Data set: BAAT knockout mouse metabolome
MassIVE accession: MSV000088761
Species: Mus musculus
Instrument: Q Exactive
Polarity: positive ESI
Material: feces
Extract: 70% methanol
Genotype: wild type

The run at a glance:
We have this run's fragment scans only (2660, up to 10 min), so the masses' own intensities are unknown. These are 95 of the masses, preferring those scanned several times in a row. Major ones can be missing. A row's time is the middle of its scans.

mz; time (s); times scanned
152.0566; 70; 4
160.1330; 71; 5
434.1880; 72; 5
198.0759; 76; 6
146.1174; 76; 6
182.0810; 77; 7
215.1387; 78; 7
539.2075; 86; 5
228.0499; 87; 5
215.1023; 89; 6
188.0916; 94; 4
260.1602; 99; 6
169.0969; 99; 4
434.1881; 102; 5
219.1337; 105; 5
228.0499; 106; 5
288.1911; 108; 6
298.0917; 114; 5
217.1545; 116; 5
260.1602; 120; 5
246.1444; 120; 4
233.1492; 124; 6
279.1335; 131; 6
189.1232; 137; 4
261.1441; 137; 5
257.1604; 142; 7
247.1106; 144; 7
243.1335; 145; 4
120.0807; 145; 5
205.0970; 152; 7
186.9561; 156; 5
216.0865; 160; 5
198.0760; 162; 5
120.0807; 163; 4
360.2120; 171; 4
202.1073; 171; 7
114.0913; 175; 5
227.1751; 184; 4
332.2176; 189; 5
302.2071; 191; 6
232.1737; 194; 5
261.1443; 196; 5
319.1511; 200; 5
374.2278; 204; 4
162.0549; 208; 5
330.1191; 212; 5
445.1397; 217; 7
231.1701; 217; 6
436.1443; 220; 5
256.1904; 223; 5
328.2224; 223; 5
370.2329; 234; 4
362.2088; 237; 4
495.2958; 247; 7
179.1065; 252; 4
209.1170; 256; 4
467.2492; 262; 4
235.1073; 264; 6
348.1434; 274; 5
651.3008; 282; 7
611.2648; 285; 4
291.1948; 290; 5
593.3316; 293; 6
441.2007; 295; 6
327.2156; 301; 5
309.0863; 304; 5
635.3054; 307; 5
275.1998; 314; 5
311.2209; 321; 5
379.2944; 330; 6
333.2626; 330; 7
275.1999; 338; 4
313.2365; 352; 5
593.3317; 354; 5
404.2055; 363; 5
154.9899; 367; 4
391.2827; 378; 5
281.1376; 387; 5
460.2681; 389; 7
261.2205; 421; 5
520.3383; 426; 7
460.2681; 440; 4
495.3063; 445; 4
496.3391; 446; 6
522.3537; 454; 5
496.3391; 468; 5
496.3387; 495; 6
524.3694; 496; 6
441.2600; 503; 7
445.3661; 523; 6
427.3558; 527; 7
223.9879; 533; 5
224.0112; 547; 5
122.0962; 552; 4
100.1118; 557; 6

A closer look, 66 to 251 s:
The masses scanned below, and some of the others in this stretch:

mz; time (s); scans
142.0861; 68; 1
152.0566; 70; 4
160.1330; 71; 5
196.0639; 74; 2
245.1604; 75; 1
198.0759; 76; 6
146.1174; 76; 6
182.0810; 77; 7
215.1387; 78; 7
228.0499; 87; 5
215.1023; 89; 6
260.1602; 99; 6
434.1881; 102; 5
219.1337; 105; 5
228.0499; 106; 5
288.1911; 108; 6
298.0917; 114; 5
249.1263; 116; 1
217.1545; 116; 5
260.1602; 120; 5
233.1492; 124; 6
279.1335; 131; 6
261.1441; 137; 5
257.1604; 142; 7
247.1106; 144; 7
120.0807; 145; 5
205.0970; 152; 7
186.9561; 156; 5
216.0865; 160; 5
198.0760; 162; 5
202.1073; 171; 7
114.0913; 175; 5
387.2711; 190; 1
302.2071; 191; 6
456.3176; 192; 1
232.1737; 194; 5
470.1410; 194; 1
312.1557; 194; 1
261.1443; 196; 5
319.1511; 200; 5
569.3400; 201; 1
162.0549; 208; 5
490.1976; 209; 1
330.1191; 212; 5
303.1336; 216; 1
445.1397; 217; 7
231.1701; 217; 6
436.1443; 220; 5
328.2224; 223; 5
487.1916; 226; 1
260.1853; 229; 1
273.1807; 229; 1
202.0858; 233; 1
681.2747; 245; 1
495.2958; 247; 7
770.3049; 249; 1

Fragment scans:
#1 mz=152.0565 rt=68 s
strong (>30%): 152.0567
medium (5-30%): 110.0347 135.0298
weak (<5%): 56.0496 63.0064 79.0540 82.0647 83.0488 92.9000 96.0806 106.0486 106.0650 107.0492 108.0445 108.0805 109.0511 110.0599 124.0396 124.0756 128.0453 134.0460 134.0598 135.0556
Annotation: Composition C5H6N5O+; not identified further.
Fragment ions: 152.0567: precursor | 135.0298: C5H3N4O+ | 134.0460: C5H4N5+ | 110.0347: C4H4N3O+ | 109.0511: C4H5N4+ | 56.0496: C3H6N+

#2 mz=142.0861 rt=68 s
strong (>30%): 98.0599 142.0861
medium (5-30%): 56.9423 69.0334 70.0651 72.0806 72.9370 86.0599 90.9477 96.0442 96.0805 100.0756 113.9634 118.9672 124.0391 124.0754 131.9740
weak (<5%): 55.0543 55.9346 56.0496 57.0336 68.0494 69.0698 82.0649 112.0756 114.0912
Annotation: Composition C7H12NO2+; not identified further.
Fragment ions: 142.0861: precursor | 124.0754: C7H10NO+ | 114.0912: C6H12NO+ | 112.0756: C6H10NO+ | 100.0756: C5H10NO+ | 98.0599: C5H8NO+ | 96.0805: C6H10N+ | 96.0442: C5H6NO+ | 86.0599: C4H8NO+ | 82.0649: C5H8N+ | 72.0806: C4H10N+ | 70.0651: C4H8N+ | 69.0698: C5H9+ | 69.0334: C4H5O+ | 68.0494: C4H6N+ | 57.0336: C3H5O+ | 56.0496: C3H6N+ | 55.0543: C4H7+

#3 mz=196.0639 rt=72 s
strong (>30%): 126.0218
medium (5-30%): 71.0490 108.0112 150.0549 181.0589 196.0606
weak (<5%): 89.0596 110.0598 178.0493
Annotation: Ion C6H14NO4S+, likely [M+H]+ of C6H13NO4S; structure open.
Fragment ions: 126.0218: C2H8NO3S+ | 110.0598: C6H8NO+ | 108.0112: C2H6NO2S+ | 89.0596: C4H9O2+ | 71.0490: C4H7O+
Candidates for C6H13NO4S [M+H]+, with the chance of each: 2-(butanoylamino)ethanesulfonic acid, CCCC(=O)NCCS(=O)(=O)O (in silico): 0.21 | none of these: 0.79

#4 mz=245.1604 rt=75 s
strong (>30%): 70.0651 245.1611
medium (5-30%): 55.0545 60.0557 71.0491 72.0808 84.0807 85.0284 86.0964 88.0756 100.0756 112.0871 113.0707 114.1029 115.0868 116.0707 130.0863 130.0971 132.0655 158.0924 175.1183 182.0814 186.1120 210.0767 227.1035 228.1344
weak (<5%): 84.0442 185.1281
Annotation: Level 3: C10H20N4O3 | [M+H]+ | C4:0 N-Acyl Arginine or isomer | CCCC(=O)NC(CCCN=C(N)N)C(=O)O.
Fragment ions: 245.1611: precursor | 228.1344: C10H18N3O3+ | 186.1120: C9H16NO3+ | 185.1281: C9H17N2O2+ | 175.1183: C6H15N4O2+ | 158.0924: C6H12N3O2+ | 130.0971: C5H12N3O+ | 116.0707: C5H10NO2+ | 115.0868: C5H11N2O+ | 114.1029: C5H12N3+ | 113.0707: C5H9N2O+ | 112.0871: C5H10N3+ | 100.0756: C5H10NO+ | 88.0756: C4H10NO+ | 72.0808: C4H10N+ | 71.0491: C4H7O+ | 70.0651: C4H8N+

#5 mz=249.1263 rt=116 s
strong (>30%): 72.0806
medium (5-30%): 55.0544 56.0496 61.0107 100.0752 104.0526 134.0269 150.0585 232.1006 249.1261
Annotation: Likely CSCCC(NC(=O)C(N)C(C)C)C(=O)O or a close isomer (C10H20N2O3S, [M+H]+). Class: Carboxylic acids and derivatives.
Fragment ions: 249.1261: precursor | 232.1006: C10H18NO3S+ | 150.0585: C5H12NO2S+ | 134.0269: C4H8NO2S+ | 104.0526: C4H10NS+ | 100.0752: C5H10NO+ | 72.0806: C4H10N+ | 61.0107: C2H5S+ | 56.0496: C3H6N+ | 55.0544: C4H7+

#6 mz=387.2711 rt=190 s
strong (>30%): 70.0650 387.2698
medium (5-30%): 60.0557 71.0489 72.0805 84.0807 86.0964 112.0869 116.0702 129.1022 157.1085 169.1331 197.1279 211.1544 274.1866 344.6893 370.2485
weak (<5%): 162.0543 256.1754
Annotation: Ion C17H35N6O4+, likely [M+H]+ of C17H34N6O4; structure open.
Fragment ions: 387.2698: precursor | 274.1866: C11H24N5O3+ | 256.1754: C11H22N5O2+ | 211.1544: C10H19N4O+ | 197.1279: C10H17N2O2+ | 169.1331: C9H17N2O+ | 162.0543: C9H8NO2+ | 157.1085: C6H13N4O+ | 129.1022: C6H13N2O+ | 116.0702: C5H10NO2+ | 112.0869: C5H10N3+ | 86.0964: C5H12N+ | 84.0807: C5H10N+ | 72.0805: C4H10N+ | 71.0489: C4H7O+ | 70.0650: C4H8N+

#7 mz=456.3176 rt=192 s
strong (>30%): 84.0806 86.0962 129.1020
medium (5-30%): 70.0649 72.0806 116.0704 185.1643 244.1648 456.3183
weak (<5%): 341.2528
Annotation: Ion C22H42N5O5+, likely [M+H]+ of C22H41N5O5; structure open.
Fragment ions: 456.3183: precursor | 341.2528: C17H33N4O3+ | 244.1648: C11H22N3O3+ | 185.1643: C10H21N2O+ | 129.1020: C6H13N2O+ | 116.0704: C5H10NO2+ | 86.0962: C5H12N+ | 84.0806: C5H10N+ | 72.0806: C4H10N+ | 70.0649: C4H8N+
Candidates for C22H41N5O5 [M+H]+, with the chance of each: CCC(C)C(N)C(=O)NC(C(=O)NC(CCCCN)C(=O)N1CCCC1C(=O)O)C(C)C (in silico): 0.18 | none of these: 0.82

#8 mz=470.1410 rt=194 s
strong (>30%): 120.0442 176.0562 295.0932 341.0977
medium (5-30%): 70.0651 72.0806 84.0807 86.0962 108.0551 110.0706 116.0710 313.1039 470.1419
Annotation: Ion C20H20N7O7+, likely [M+H]+ of C20H19N7O7; structure open.
Fragment ions: 470.1419: precursor | 341.0977: C15H13N6O4+ | 313.1039: C14H13N6O3+ | 295.0932: C14H11N6O2+ | 176.0562: C7H6N5O+ | 120.0442: C7H6NO+ | 116.0710: C5H10NO2+ | 110.0706: C5H8N3+ | 108.0551: C5H6N3+ | 86.0962: C5H12N+ | 84.0807: C5H10N+ | 72.0806: C4H10N+ | 70.0651: C4H8N+
Candidates for C20H19N7O7 [M+H]+, with the chance of each: N=c1nc(O)c2nc(CN(C=O)c3ccc(C(=O)NC(CCC(=O)O)C(=O)O)cc3)cnc2[nH]1: 0.45 | none of these: 0.55

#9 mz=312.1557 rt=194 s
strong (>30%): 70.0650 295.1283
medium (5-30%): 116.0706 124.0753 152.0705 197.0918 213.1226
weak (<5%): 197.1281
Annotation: Ion C14H22N3O5+, likely [M+H]+ of C14H21N3O5; structure open.
Fragment ions: 295.1283: C14H19N2O5+ | 213.1226: C10H17N2O3+ | 197.1281: C10H17N2O2+ | 197.0918: C9H13N2O3+ | 152.0705: C8H10NO2+ | 124.0753: C7H10NO+ | 116.0706: C5H10NO2+ | 70.0650: C4H8N+
Candidates for C14H21N3O5 [M+H]+, with the chance of each: NC(=O)CCC(=O)N1CCCC1C(=O)N1CCCC1C(=O)O (in silico): 0.21 | none of these: 0.79

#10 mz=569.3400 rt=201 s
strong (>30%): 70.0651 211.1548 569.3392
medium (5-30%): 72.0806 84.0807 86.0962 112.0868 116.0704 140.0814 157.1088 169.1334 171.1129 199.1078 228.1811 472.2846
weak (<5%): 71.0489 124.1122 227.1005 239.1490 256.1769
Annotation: Ion C25H45N8O7+, likely [M+H]+ of C25H44N8O7; structure open.
Fragment ions: 569.3392: precursor | 256.1769: C11H22N5O2+ | 228.1811: C10H22N5O+ | 211.1548: C10H19N4O+ | 199.1078: C9H15N2O3+ | 171.1129: C8H15N2O2+ | 169.1334: C9H17N2O+ | 157.1088: C6H13N4O+ | 140.0814: C6H10N3O+ | 124.1122: C8H14N+ | 116.0704: C5H10NO2+ | 112.0868: C5H10N3+ | 86.0962: C5H12N+ | 84.0807: C5H10N+ | 72.0806: C4H10N+ | 71.0489: C4H7O+ | 70.0651: C4H8N+

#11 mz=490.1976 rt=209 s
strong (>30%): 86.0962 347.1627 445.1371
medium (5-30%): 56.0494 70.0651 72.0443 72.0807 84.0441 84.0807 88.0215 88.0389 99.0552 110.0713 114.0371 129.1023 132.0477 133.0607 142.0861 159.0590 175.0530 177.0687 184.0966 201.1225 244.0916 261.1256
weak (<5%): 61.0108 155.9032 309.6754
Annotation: Low-mass fragments fit 142.0861 C7H12NO2+, 129.1023 C6H13N2O+, 110.0713 C5H8N3+, 99.0552 C4H7N2O+, 88.0389 C3H6NO2+, 86.0962 C5H12N+, 84.0807 C5H10N+, 84.0441 C4H6NO+, 72.0807 C4H10N+, 72.0443 C3H6NO+, 70.0651 C4H8N+, 56.0494 C3H6N+. Often a marker: 86.0962 (leucine or isoleucine immonium), 84.0807 (lysine or pipecolate immonium), 70.0651 (proline immonium); isomers are possible.

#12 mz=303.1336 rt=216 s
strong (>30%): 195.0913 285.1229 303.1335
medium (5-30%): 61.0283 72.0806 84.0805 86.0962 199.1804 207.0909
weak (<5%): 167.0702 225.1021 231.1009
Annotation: Composition C16H19N2O4+; not identified further.
Fragment ions: 303.1335: precursor | 285.1229: C16H17N2O3+ | 231.1009: C14H15O3+ | 225.1021: C14H13N2O+ | 207.0909: C14H11N2+ | 195.0913: C13H11N2+ | 167.0702: C9H11O3+ | 86.0962: C5H12N+ | 84.0805: C5H10N+ | 72.0806: C4H10N+ | 61.0283: C2H5O2+

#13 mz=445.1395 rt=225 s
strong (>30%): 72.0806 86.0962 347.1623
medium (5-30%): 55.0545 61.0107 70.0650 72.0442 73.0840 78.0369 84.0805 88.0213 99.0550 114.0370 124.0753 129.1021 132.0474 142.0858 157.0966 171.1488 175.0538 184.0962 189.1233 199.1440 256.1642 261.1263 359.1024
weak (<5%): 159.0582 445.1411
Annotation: Ion C15H30N2O9PS+, likely [M+H]+ of C15H29N2O9PS; structure open.
Fragment ions: 445.1411: precursor | 359.1024: C11H24N2O7PS+ | 347.1623: C15H27N2O5S+ | 261.1263: C11H21N2O3S+ | 199.1440: C10H19N2O2+ | 189.1233: C8H17N2O3+ | 184.0962: C9H14NO3+ | 171.1488: C9H19N2O+ | 159.0582: C6H11N2OS+ | 157.0966: C7H13N2O2+ | 142.0858: C7H12NO2+ | 132.0474: C5H10NOS+ | 129.1021: C6H13N2O+ | 124.0753: C7H10NO+ | 114.0370: C5H8NS+ | 99.0550: C4H7N2O+ | 88.0213: C3H6NS+ | 86.0962: C5H12N+ | 84.0805: C5H10N+ | 78.0369: C2H8NS+ | 72.0806: C4H10N+ | 72.0442: C3H6NO+ | 70.0650: C4H8N+ | 61.0107: C2H5S+ | 55.0545: C4H7+
Candidates for C15H29N2O9PS [M+H]+, with the chance of each: CC(O)CC(=O)SCCNC(=O)CCNC(=O)C(O)C(C)(C)COP(=O)(O)O (in silico): 0.12 | none of these: 0.88

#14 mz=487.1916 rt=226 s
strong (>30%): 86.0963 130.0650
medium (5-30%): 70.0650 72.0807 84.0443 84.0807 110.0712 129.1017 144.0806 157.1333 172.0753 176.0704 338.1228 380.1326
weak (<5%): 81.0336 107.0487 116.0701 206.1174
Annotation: Ion C21H31N2O11+, likely [M+NH4]+ of C21H27NO11; structure open.
Fragment ions: 380.1326: C18H22NO8+ | 338.1228: C16H20NO7+ | 206.1174: C12H16NO2+ | 176.0704: C10H10NO2+ | 172.0753: C11H10NO+ | 157.1333: C8H17N2O+ | 144.0806: C10H10N+ | 130.0650: C9H8N+ | 129.1017: C6H13N2O+ | 116.0701: C5H10NO2+ | 107.0487: C7H7O+ | 86.0963: C5H12N+ | 84.0807: C5H10N+ | 84.0443: C4H6NO+ | 81.0336: C5H5O+ | 72.0807: C4H10N+ | 70.0650: C4H8N+

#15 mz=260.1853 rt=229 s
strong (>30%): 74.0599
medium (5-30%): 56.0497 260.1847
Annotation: Tentative composition C13H26NO4+.
Fragment ions: 260.1847: precursor | 74.0599: C3H8NO+ | 56.0497: C3H6N+

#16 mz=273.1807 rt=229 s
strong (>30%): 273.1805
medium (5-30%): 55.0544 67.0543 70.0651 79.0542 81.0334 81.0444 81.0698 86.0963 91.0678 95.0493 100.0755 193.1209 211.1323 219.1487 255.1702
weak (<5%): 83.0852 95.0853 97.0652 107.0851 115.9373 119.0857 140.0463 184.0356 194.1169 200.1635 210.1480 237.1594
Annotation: Tentative composition C13H25N2O4+.
Fragment ions: 273.1805: precursor | 255.1702: C13H23N2O3+ | 237.1594: C13H21N2O2+ | 219.1487: C13H19N2O+ | 211.1323: C12H19O3+ | 210.1480: C12H20NO2+ | 200.1635: C11H22NO2+ | 194.1169: C11H16NO2+ | 140.0463: C7H8O3+• | 119.0857: C9H11+ | 107.0851: C8H11+ | 100.0755: C5H10NO+ | 97.0652: C6H9O+ | 95.0853: C7H11+ | 95.0493: C6H7O+ | 86.0963: C5H12N+ | 83.0852: C6H11+ | 81.0698: C6H9+ | 81.0444: C4H5N2+ | 81.0334: C5H5O+ | 79.0542: C6H7+ | 70.0651: C4H8N+ | 67.0543: C5H7+ | 55.0544: C4H7+

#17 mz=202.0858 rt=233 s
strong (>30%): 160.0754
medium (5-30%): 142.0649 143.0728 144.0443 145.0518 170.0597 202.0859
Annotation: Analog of Methyl-2-hydroxy-3-(1H-indol-2-yl)propanoate (COC(=O)C(O)Cc1cc2ccccc2[nH]1); mass difference -18.0106, -H2O. (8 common, 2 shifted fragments) Ion formula C12H12NO2+. The formula is firmer than the structure.
Fragment ions: 202.0859: precursor | 170.0597: C11H8NO+ | 160.0754: C10H10NO+ | 144.0443: C9H6NO+ | 143.0728: C10H9N+• | 142.0649: C10H8N+

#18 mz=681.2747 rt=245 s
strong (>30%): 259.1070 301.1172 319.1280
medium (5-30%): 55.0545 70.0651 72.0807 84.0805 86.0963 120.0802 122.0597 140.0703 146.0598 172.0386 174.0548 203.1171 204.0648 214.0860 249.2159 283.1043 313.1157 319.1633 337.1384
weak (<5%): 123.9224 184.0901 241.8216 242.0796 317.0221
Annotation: Low-mass fragments fit 140.0703 C7H10NO2+, 122.0597 C7H8NO+, 120.0802 C8H10N+, 86.0963 C5H12N+, 84.0805 C5H10N+, 72.0807 C4H10N+, 70.0651 C4H8N+, 55.0545 C4H7+. Often a marker: 86.0963 (leucine or isoleucine immonium), 84.0805 (lysine or pipecolate immonium), 70.0651 (proline immonium); isomers are possible. Ranked ion formulas (unconfirmed): C34H41N4O11+ 0.14.

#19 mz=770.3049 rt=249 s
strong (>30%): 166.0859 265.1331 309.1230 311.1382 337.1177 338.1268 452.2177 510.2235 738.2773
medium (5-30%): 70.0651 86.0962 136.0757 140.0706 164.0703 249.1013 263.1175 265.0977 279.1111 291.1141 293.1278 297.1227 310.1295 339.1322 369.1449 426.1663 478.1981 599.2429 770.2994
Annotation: Tentative composition C37H48N5O11S+.
Fragment ions: 770.2994: precursor | 738.2773: C36H44N5O10S+ | 310.1295: C16H16N5O2+ | 291.1141: C6H19N4O9+ | 279.1111: C9H19N4O4S+ | 166.0859: C9H12NO2+ | 164.0703: C9H10NO2+ | 140.0706: C7H10NO2+ | 136.0757: C8H10NO+ | 86.0962: C5H12N+ | 70.0651: C4H8N+

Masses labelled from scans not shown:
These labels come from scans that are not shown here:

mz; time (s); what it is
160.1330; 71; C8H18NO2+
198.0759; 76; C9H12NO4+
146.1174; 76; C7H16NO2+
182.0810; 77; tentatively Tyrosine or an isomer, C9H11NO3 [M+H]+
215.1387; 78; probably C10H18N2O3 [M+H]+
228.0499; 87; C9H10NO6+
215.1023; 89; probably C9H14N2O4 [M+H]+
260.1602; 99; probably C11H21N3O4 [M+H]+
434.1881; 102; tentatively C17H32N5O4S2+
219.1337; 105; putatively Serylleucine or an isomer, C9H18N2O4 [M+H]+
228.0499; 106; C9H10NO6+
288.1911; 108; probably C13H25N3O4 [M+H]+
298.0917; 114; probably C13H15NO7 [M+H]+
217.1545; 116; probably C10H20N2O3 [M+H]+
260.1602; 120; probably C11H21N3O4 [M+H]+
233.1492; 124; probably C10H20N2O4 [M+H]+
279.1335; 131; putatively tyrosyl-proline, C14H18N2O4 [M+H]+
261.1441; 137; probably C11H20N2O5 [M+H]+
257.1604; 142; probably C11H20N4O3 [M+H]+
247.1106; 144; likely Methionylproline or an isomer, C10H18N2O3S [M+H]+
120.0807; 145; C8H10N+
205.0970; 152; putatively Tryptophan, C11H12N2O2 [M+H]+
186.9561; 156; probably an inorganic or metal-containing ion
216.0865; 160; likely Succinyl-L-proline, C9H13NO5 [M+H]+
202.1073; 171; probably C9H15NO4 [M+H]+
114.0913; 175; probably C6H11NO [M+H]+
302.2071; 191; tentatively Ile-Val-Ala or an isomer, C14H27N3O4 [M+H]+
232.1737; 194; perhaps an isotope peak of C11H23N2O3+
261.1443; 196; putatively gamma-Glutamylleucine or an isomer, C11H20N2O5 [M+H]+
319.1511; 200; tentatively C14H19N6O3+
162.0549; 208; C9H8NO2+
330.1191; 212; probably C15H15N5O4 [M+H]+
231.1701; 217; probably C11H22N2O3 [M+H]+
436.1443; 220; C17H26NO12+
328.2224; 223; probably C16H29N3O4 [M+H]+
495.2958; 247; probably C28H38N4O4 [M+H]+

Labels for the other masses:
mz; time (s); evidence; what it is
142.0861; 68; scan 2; C7H12NO2+
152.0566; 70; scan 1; C5H6N5O+
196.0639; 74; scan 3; probably C6H13NO4S [M+H]+
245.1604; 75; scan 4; tentatively C4:0 N-Acyl Arginine or an isomer, C10H20N4O3 [M+H]+
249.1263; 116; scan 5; likely CSCCC(NC(=O)C(N)C(C)C)C(=O)O or an isomer, C10H20N2O3S [M+H]+
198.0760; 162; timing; probably [M+H-H2O]+ of the molecule that gives 216.0865 (likely Succinyl-L-proline)
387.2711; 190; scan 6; probably C17H34N6O4 [M+H]+
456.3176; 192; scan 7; probably C22H41N5O5 [M+H]+
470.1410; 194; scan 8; probably C20H19N7O7 [M+H]+
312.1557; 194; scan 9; probably C14H21N3O5 [M+H]+
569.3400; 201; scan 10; probably C25H44N8O7 [M+H]+
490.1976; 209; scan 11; unknown
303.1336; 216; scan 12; C16H19N2O4+
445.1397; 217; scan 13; probably C15H29N2O9PS [M+H]+
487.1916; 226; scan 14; probably C21H27NO11 [M+NH4]+
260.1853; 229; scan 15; tentatively C13H26NO4+
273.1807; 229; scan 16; tentatively C13H25N2O4+
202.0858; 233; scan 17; C12H12NO2+
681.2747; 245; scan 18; unknown
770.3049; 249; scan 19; tentatively C37H48N5O11S+

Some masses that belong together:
- At 160 s, 2 masses probably come from one molecule, likely Succinyl-L-proline (C9H13NO5): 216.0865 [M+H]+ and 198.0760 [M+H-H2O]+.